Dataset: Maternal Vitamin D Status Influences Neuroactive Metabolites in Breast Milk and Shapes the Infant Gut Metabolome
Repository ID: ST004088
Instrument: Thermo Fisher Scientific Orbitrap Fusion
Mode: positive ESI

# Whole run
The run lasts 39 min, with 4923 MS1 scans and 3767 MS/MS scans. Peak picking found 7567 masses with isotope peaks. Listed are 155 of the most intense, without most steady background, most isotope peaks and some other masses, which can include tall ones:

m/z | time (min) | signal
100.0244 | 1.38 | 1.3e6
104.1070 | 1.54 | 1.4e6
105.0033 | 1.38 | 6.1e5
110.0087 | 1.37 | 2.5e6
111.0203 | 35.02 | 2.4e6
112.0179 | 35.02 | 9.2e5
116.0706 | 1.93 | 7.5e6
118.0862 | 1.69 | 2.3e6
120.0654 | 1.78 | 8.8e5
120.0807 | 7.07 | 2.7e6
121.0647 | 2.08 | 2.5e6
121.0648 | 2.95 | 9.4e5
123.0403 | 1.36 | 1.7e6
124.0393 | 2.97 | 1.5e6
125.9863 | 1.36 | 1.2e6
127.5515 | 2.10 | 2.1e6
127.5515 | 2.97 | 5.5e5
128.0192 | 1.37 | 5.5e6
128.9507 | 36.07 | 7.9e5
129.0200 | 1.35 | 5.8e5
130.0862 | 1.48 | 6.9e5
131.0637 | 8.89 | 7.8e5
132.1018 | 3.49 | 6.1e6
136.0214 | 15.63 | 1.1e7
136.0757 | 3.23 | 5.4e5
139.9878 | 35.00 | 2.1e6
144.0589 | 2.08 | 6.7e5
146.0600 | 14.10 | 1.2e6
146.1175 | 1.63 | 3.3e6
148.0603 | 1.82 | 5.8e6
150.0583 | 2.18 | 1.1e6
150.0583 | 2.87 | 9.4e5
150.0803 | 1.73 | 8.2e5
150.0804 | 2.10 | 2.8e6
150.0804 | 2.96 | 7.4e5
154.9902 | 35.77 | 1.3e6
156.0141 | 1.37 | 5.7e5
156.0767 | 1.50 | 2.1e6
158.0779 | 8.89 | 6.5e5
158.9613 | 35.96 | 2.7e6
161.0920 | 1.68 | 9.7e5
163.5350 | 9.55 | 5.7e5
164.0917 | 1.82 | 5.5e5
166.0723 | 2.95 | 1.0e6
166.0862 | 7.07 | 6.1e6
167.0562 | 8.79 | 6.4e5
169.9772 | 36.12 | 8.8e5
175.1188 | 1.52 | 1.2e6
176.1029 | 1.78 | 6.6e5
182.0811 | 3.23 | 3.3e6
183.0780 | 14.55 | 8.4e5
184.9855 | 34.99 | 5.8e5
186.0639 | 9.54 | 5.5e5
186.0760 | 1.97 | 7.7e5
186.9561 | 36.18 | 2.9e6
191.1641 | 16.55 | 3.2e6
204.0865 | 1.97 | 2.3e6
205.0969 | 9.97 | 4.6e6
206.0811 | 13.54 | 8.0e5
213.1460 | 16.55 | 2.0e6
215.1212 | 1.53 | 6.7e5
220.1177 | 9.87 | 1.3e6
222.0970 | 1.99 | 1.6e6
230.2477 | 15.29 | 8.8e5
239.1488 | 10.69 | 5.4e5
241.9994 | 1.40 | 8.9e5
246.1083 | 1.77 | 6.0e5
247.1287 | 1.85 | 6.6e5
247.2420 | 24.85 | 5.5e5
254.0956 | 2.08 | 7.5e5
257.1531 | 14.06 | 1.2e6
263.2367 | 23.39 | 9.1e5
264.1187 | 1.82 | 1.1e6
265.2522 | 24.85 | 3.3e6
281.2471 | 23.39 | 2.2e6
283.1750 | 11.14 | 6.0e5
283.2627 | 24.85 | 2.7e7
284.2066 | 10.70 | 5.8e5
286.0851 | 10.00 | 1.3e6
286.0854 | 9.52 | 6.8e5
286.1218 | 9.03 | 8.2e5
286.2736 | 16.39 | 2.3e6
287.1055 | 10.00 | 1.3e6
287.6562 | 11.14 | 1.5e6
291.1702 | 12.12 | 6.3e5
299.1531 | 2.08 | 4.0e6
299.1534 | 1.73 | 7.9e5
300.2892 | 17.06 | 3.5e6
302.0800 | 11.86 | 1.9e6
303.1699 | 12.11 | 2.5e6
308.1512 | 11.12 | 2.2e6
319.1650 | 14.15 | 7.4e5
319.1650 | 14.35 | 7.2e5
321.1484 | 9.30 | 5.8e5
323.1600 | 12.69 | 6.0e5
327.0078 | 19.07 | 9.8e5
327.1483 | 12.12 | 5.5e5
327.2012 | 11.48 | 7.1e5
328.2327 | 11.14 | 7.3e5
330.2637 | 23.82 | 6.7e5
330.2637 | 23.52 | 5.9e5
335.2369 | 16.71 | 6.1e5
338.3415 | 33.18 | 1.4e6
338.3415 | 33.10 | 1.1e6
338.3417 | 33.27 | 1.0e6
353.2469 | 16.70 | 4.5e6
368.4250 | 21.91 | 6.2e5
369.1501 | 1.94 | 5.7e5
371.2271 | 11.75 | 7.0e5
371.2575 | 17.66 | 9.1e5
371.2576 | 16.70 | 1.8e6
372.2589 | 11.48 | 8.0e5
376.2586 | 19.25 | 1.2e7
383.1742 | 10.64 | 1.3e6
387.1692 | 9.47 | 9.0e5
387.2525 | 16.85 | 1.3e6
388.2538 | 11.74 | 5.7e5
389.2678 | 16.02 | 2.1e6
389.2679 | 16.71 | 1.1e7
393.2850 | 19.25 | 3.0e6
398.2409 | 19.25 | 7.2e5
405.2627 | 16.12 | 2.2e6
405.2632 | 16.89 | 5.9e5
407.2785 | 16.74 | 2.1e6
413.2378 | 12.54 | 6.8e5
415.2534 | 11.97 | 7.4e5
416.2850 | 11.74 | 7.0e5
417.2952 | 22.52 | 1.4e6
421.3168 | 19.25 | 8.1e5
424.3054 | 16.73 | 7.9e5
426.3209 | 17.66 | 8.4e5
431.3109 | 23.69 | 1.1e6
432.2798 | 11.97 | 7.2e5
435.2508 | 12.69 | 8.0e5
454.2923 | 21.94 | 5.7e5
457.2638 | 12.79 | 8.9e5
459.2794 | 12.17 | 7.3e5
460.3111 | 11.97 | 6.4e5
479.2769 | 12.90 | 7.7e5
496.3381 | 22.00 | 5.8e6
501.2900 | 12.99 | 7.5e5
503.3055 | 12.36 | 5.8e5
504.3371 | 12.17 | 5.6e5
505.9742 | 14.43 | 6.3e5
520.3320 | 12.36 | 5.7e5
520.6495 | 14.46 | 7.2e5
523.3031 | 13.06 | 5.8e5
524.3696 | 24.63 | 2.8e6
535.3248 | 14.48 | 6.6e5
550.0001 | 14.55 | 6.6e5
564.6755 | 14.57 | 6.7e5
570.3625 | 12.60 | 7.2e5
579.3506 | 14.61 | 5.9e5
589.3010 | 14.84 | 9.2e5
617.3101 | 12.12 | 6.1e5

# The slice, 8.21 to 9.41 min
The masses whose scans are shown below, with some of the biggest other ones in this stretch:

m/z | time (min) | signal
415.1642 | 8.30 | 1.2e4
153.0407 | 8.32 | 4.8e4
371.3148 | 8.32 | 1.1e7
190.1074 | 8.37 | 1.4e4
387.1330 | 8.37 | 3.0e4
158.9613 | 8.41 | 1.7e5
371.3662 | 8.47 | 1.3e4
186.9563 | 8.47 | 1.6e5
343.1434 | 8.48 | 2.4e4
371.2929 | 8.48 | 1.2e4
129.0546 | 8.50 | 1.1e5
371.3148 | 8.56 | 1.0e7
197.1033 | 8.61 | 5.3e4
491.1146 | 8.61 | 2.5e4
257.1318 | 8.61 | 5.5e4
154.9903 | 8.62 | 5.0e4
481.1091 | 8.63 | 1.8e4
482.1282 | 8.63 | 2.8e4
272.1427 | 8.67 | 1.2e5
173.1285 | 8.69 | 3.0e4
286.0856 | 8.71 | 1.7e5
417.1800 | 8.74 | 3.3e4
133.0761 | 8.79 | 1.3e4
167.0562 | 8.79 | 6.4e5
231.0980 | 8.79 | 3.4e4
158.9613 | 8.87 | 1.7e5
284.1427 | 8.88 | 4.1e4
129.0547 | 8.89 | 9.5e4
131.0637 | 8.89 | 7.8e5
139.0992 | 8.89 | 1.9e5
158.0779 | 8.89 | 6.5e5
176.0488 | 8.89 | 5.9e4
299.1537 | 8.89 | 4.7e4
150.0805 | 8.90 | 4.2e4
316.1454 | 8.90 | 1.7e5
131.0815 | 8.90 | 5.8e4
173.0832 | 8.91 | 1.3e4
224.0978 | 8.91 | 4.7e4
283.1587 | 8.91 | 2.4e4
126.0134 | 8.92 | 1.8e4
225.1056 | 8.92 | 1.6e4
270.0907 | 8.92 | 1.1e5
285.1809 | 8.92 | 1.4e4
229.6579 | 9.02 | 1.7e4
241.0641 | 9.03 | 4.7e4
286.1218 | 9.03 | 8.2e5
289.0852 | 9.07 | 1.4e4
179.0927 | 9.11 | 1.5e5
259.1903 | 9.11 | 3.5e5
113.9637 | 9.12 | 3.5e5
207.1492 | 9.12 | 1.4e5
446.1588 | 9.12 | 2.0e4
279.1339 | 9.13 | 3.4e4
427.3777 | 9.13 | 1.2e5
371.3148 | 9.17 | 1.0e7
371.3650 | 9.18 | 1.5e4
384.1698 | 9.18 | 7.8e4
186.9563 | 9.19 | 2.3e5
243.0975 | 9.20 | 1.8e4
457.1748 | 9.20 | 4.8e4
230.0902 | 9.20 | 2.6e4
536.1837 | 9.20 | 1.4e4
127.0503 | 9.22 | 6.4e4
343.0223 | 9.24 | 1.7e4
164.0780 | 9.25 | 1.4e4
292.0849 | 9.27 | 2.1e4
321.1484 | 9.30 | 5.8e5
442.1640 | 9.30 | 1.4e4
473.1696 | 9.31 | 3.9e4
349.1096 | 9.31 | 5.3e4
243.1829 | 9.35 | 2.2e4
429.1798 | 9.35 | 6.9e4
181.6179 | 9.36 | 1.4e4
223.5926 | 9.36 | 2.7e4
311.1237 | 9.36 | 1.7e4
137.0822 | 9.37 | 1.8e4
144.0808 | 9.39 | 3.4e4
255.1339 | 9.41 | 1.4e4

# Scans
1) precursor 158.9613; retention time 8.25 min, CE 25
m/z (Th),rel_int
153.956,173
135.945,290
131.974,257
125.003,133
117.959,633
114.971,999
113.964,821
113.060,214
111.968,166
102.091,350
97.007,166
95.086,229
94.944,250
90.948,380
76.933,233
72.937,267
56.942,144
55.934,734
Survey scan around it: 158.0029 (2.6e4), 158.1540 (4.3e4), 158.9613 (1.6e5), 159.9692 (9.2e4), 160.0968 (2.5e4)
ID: Reads as salt cluster ion. Estimated probability 0.80.

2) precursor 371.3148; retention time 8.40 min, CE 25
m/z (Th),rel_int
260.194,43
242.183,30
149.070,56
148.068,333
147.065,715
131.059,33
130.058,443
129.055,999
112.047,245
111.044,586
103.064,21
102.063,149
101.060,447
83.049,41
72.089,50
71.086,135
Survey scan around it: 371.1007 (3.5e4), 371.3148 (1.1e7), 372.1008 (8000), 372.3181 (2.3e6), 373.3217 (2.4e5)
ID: Tentatively Di(2-ethylhexyl) adipate, CCCCC(CC)COC(=O)CCCCC(=O)OCC(CC)CCCC (C22H42O4, [M+H]+). Estimated probability 0.69. Class: Fatty Acyls.
Candidates for C22H42O4 [M+H]+, with the chance of each: Di(2-ethylhexyl) adipate, CCCCC(CC)COC(=O)CCCCC(=O)OCC(CC)CCCC, p=0.69; none of these, p=0.31

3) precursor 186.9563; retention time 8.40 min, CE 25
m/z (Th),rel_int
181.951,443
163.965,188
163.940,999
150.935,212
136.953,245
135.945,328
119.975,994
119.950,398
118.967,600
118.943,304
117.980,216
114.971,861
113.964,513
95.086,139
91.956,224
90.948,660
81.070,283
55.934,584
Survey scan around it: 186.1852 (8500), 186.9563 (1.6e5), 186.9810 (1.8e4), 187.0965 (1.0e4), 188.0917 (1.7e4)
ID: Reads as inorganic or metal-containing ion. Estimated probability 0.80.

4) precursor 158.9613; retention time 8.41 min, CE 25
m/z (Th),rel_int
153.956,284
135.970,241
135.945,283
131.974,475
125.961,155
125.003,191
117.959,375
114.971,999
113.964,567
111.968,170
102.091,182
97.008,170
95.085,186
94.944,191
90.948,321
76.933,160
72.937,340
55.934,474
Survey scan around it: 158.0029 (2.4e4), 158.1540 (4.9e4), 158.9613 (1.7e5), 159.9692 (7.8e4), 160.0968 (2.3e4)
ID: Reads as salt cluster ion. Estimated probability 0.80.

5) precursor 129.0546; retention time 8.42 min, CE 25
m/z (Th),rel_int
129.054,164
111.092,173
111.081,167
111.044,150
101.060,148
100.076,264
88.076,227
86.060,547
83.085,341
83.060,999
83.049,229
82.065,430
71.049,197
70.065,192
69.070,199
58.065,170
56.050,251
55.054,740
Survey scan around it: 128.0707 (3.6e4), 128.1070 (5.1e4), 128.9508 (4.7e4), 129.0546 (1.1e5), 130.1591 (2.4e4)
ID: Precursor loses H2O to 111.044, CO to 101.060, CH2O2 to 83.049, C2H2O3 to 55.054. By mass alone: 83.060 C4H7N2+, 83.049 C5H7O+, 69.070 C5H9+, 56.050 C3H6N+, 55.054 C4H7+.

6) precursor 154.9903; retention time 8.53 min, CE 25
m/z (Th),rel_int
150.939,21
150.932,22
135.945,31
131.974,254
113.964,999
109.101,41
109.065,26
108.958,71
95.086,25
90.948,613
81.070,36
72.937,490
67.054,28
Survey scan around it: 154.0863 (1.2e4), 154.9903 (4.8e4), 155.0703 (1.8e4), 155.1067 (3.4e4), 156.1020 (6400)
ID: Reads as inorganic or metal-containing ion. Estimated probability 0.80. The spectrum may be mixed.

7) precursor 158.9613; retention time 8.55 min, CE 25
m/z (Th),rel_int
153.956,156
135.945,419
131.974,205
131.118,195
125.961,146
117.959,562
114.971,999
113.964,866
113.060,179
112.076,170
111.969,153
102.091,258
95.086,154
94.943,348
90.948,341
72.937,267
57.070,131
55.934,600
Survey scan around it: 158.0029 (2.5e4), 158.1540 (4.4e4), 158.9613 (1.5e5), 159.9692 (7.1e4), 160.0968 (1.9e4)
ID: Reads as salt cluster ion. Estimated probability 0.80.

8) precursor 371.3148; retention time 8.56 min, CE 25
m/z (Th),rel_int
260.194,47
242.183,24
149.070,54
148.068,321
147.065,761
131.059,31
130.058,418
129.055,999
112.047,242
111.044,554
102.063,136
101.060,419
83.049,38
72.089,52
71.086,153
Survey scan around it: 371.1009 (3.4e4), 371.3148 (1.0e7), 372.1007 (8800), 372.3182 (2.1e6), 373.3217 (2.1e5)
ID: Tentatively Di(2-ethylhexyl) adipate, CCCCC(CC)COC(=O)CCCCC(=O)OCC(CC)CCCC (C22H42O4, [M+H]+). Estimated probability 0.69. Class: Fatty Acyls.
Candidates for C22H42O4 [M+H]+, with the chance of each: Di(2-ethylhexyl) adipate, CCCCC(CC)COC(=O)CCCCC(=O)OCC(CC)CCCC, p=0.69; none of these, p=0.31

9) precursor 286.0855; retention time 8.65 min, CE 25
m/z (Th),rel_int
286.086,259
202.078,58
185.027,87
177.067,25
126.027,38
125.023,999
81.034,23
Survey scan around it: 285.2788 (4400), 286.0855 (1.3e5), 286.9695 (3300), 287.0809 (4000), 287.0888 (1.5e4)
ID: Ion C11H16N3O4S+; neutral C11H15N3O4S, RDBE 6; structure open.

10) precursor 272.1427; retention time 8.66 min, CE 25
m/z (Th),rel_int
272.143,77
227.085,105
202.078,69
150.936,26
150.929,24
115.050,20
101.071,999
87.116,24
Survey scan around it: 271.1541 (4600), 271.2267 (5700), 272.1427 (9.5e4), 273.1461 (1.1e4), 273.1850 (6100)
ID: Precursor loses C2H7N to 227.085. By mass alone: 101.071 C4H9N2O+. Candidate ion formulas, none certain: C12H22N3O2S+, score 0.86. Top candidate: [M+H]+ of C12H21N3O2S.

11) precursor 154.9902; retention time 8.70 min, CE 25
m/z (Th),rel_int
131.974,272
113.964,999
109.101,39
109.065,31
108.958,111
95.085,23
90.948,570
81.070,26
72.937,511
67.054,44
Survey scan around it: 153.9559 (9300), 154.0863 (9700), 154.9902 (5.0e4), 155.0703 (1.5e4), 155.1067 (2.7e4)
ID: Reads as inorganic or metal-containing ion. Estimated probability 0.80. The spectrum may be mixed.

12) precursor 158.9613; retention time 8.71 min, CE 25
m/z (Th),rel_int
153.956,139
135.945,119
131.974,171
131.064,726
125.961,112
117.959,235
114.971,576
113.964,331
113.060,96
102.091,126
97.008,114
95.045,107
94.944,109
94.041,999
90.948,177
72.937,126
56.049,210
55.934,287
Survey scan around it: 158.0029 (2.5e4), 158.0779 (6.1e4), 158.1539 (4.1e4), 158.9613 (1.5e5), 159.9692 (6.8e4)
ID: Reads as salt cluster ion. A better scan would help confirm this. Estimated probability 0.78.

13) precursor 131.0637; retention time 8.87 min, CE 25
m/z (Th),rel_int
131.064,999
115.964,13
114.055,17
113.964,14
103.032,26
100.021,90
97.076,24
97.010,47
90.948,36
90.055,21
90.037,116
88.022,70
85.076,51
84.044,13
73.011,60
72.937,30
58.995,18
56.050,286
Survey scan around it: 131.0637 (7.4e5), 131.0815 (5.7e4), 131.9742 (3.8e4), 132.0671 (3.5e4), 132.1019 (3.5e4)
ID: The ion is C5H11N2S+. Estimated probability 0.95.

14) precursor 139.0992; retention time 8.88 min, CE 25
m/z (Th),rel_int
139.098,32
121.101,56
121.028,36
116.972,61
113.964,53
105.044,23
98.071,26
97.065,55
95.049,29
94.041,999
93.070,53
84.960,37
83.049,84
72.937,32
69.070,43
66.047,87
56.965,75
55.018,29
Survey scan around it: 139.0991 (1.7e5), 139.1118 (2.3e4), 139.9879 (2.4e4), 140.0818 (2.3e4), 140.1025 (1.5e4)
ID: Precursor loses C2H7N to 94.041. By mass alone: 97.065 C6H9O+, 93.070 C7H9+, 83.049 C5H7O+.

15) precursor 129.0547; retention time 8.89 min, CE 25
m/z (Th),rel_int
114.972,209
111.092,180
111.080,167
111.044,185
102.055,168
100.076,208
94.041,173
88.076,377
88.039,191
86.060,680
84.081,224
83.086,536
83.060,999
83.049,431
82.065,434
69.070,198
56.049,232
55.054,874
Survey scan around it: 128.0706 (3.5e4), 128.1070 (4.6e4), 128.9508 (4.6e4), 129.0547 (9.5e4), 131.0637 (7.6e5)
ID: Precursor loses H2O to 111.044, CH2O2 to 83.049, C2H2O3 to 55.054. By mass alone: 83.060 C4H7N2+, 83.049 C5H7O+, 69.070 C5H9+, 56.049 C3H6N+, 55.054 C4H7+.

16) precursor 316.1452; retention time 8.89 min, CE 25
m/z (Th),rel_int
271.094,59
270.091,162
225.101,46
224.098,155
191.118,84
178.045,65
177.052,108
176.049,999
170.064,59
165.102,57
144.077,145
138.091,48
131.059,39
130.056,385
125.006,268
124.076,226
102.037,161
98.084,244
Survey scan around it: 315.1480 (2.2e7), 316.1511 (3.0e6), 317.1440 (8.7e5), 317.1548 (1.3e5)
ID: By mass alone: 165.102 C9H13N2O+, 144.077 C5H10N3O2+, 124.076 C7H10NO+. The spectrum may be mixed.

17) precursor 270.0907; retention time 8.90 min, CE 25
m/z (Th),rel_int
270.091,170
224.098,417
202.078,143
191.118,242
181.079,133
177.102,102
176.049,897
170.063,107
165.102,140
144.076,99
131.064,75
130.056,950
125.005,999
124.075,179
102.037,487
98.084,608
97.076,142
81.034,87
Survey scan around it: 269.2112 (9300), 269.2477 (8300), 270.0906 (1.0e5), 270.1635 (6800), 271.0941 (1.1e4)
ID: Ion formula probably C11H16N3O3S+. Estimated probability 0.78.

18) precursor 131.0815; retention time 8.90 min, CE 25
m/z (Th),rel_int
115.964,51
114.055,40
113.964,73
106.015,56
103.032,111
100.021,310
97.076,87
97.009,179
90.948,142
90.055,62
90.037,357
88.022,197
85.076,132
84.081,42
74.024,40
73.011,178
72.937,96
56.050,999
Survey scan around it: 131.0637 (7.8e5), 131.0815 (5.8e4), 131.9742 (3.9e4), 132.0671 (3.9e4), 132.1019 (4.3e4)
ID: Precursor loses C2H5NO2 to 56.050. Likely formula C5H10N2O2 ([M+H]+, ion C5H11N2O2+). The spectrum may be mixed.

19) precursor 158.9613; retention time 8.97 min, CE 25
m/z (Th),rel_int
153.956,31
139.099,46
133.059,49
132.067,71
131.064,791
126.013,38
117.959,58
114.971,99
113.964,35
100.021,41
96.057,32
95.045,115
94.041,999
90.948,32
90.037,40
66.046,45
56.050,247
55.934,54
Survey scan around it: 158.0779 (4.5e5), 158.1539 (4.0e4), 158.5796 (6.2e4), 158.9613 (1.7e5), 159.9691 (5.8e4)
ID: Reads as salt cluster ion. A better scan would help confirm this. Estimated probability 0.78.

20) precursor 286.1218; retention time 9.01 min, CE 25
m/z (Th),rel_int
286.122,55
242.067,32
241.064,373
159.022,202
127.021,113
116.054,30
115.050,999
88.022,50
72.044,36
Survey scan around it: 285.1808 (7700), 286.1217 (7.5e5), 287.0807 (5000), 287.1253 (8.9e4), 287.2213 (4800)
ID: Ion formula probably C12H20N3O3S+. Estimated probability 0.52.

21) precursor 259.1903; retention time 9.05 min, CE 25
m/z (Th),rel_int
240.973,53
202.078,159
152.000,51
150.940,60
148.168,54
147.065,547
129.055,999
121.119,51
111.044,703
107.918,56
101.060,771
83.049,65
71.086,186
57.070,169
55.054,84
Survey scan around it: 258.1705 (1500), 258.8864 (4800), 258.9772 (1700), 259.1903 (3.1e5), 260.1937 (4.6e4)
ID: Likely Mono(2-ethylhexyl) adipate, CCCCC(CC)COC(=O)CCCCC(=O)O or a close isomer (C14H26O4, [M+H]+). Estimated probability 0.82. Class: Fatty Acyls.
Candidates for C14H26O4 [M+H]+, with the chance of each: Mono(2-ethylhexyl) adipate, CCCCC(CC)COC(=O)CCCCC(=O)O, p=0.20; Diisobutyl adipate, CC(C)COC(=O)CCCCC(=O)OCC(C)C, p=0.04; none of these, p=0.76

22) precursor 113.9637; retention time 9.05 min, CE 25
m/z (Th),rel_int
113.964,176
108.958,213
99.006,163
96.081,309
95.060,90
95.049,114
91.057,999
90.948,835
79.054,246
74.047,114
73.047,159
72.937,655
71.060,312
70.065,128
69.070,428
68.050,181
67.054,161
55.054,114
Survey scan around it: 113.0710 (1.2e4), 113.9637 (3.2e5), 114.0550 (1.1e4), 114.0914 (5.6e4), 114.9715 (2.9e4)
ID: Not annotated.

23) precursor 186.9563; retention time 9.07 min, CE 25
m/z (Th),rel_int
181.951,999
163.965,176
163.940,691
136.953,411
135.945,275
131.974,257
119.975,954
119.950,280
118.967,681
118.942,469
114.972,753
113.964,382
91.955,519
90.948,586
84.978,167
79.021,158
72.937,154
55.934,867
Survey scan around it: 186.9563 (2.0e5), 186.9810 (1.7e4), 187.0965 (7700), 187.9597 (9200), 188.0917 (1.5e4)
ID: Reads as inorganic or metal-containing ion. Estimated probability 0.80.

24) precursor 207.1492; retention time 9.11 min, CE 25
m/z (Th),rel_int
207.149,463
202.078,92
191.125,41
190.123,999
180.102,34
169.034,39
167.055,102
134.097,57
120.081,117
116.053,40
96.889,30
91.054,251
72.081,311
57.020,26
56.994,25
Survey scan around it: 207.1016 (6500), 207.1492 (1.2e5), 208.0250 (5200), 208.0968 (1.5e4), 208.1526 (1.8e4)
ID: Likely formula C12H18N2O ([M+H]+, ion C12H19N2O+). Estimated probability 0.97. Class: Benzene and substituted derivatives.
Candidates for C12H18N2O [M+H]+, with the chance of each: N-(4-aminobutyl)-2-phenylacetamide, NCCCCNC(=O)Cc1ccccc1 (in silico), p=0.22; none of these, p=0.78

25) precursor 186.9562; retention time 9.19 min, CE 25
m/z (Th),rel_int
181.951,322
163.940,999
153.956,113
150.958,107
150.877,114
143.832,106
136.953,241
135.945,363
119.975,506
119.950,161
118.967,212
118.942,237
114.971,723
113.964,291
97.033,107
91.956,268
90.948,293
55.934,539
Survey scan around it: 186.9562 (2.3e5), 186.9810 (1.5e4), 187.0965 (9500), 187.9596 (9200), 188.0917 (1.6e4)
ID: Reads as inorganic or metal-containing ion. Estimated probability 0.80.

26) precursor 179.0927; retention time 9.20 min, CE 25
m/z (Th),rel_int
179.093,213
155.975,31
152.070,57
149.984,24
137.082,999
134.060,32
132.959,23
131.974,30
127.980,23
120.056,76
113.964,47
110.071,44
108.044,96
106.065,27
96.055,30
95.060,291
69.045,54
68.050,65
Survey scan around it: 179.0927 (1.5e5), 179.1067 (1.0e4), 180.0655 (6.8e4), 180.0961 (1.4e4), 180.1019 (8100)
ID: Precursor loses C2H2O to 137.082. Likely formula C8H10N4O ([M+H]+, ion C8H11N4O+). Estimated probability 0.89.

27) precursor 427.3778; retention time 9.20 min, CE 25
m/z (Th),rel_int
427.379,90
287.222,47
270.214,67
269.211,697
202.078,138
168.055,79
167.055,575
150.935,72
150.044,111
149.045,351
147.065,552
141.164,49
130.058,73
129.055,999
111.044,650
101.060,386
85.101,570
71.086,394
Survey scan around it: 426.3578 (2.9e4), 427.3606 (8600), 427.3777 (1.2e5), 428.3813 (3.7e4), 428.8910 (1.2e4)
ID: Likely formula C26H50O4 ([M+H]+, ion C26H51O4+). Estimated probability 0.99. Class: Fatty Acyls.
Candidates for C26H50O4 [M+H]+, with the chance of each: bis(8-methylnonyl) hexanedioate, CC(C)CCCCCCCOC(=O)CCCCC(=O)OCCCCCCCC(C)C, p=0.21; didecyl hexanedioate, CCCCCCCCCCOC(=O)CCCCC(=O)OCCCCCCCCCC, p=0.05; CC(C)CCCC(C)CCOC(=O)CCCCC(=O)OCCC(C)CCCC(C)C (in silico), p=0.04; bis(5-methyl-2-propan-2-ylhexyl) hexanedioate, CC(C)CCC(COC(=O)CCCCC(=O)OCC(CCC(C)C)C(C)C)C(C)C, p=0.04; bis(2-ethyloctyl) hexanedioate, CCCCCCC(CC)COC(=O)CCCCC(=O)OCC(CC)CCCCCC, p=0.04; none of these, p=0.62

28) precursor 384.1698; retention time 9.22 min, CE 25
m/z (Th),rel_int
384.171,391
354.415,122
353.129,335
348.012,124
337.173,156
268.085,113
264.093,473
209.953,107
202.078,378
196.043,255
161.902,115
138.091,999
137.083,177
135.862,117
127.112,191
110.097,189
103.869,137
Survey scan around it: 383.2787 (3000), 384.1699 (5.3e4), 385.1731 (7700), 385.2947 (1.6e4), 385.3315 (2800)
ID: By mass alone: 138.091 C8H12NO+, 127.112 C8H15O+, 110.097 C7H12N+. Candidate ion formulas, none certain: C24H22N3O2+, score 0.08.

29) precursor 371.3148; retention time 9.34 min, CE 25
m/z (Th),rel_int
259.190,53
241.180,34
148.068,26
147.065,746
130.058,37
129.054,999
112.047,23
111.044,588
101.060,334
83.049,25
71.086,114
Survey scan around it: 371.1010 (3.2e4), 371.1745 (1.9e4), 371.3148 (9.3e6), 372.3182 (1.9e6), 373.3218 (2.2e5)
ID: Level 2: Di(2-ethylhexyl) adipate | C22H42O4 | [M+H]+ | CCC(CCCC)COC(=O)CCCCC(=O)OCC(CC)CCCC. Compound class: Lipids and lipid-like molecules / Fatty Acyls.

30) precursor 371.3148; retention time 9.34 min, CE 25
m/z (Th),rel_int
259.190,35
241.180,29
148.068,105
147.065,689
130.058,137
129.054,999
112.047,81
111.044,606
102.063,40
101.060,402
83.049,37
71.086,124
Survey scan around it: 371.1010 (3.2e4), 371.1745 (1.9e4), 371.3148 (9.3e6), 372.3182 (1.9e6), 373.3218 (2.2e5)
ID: Di(2-ethylhexyl) adipate, C22H42O4, [M+H]+, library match (level 2). SMILES CCCCC(CC)COC(=O)CCCCC(=O)OCC(CC)CCCC. Class: Lipids and lipid-like molecules > Fatty Acyls.

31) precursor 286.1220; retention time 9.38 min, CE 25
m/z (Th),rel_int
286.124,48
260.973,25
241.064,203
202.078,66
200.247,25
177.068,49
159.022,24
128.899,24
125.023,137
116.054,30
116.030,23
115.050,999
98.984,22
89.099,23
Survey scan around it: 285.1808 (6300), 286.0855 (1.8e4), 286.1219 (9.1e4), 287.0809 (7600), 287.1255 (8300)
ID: Ion formula probably C12H20N3O3S+. Estimated probability 0.52.

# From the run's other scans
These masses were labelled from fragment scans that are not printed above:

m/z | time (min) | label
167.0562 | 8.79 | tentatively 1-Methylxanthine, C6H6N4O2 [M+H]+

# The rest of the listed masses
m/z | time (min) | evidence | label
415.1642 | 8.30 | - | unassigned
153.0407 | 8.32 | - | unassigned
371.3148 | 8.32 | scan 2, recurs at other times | tentatively Di(2-ethylhexyl) adipate, C22H42O4 [M+H]+, usually a lab contaminant (perhaps background, or a peak's tail)
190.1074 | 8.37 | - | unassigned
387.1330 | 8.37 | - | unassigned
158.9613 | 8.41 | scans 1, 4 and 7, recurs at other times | probably a salt cluster ion (perhaps background, or a peak's tail)
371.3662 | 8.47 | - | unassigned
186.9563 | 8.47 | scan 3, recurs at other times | probably an inorganic or metal-containing ion (perhaps background, or a peak's tail)
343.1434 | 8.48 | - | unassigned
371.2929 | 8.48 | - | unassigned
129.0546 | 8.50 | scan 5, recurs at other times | unassigned (perhaps background, or a peak's tail)
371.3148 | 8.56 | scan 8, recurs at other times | tentatively Di(2-ethylhexyl) adipate, C22H42O4 [M+H]+, usually a lab contaminant (perhaps background, or a peak's tail)
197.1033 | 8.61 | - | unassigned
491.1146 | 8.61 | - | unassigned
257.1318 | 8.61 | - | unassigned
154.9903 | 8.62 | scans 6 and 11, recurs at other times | probably an inorganic or metal-containing ion (perhaps background, or a peak's tail)
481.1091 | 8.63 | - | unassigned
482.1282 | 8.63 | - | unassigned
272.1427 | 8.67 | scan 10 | unassigned
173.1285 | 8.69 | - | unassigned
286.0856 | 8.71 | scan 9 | C11H16N3O4S+
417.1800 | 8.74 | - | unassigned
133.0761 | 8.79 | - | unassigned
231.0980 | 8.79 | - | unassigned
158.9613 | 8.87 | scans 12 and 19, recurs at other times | probably a salt cluster ion (perhaps background, or a peak's tail)
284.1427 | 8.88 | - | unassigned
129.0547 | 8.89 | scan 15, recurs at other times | unassigned (perhaps background, or a peak's tail)
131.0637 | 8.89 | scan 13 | C5H11N2S+
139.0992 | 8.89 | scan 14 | unassigned
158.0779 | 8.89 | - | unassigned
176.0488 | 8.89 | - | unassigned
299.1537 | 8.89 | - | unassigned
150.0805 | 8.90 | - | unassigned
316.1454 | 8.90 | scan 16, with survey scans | probably an isotope peak of 315.1479
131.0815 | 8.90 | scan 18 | probably C5H10N2O2 [M+H]+ (the spectrum may be mixed)
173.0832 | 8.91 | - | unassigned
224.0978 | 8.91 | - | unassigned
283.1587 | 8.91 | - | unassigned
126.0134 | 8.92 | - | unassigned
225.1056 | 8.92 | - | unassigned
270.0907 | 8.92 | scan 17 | tentatively C11H16N3O3S+
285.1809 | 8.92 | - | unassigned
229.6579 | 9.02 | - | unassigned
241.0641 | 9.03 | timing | probably an in-source fragment of the molecule that gives 286.1218 (tentatively C12H20N3O3S+)
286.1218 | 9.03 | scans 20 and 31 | tentatively C12H20N3O3S+
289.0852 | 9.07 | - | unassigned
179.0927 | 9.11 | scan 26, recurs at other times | probably C8H10N4O [M+H]+ (perhaps background, or a peak's tail)
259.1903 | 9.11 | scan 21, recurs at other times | likely Mono(2-ethylhexyl) adipate or an isomer, C14H26O4 [M+H]+, usually a lab contaminant (perhaps background, or a peak's tail)
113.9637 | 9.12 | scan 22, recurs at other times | unassigned (perhaps background, or a peak's tail)
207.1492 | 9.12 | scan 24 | probably C12H18N2O [M+H]+
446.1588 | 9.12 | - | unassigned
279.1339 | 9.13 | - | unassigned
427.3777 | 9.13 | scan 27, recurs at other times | probably C26H50O4 [M+H]+ (perhaps background, or a peak's tail)
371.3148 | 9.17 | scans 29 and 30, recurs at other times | putatively Di(2-ethylhexyl) adipate, C22H42O4 [M+H]+, usually a lab contaminant (perhaps background, or a peak's tail)
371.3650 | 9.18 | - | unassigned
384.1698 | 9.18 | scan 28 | unassigned
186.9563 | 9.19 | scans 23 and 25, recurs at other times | probably an inorganic or metal-containing ion (perhaps background, or a peak's tail)
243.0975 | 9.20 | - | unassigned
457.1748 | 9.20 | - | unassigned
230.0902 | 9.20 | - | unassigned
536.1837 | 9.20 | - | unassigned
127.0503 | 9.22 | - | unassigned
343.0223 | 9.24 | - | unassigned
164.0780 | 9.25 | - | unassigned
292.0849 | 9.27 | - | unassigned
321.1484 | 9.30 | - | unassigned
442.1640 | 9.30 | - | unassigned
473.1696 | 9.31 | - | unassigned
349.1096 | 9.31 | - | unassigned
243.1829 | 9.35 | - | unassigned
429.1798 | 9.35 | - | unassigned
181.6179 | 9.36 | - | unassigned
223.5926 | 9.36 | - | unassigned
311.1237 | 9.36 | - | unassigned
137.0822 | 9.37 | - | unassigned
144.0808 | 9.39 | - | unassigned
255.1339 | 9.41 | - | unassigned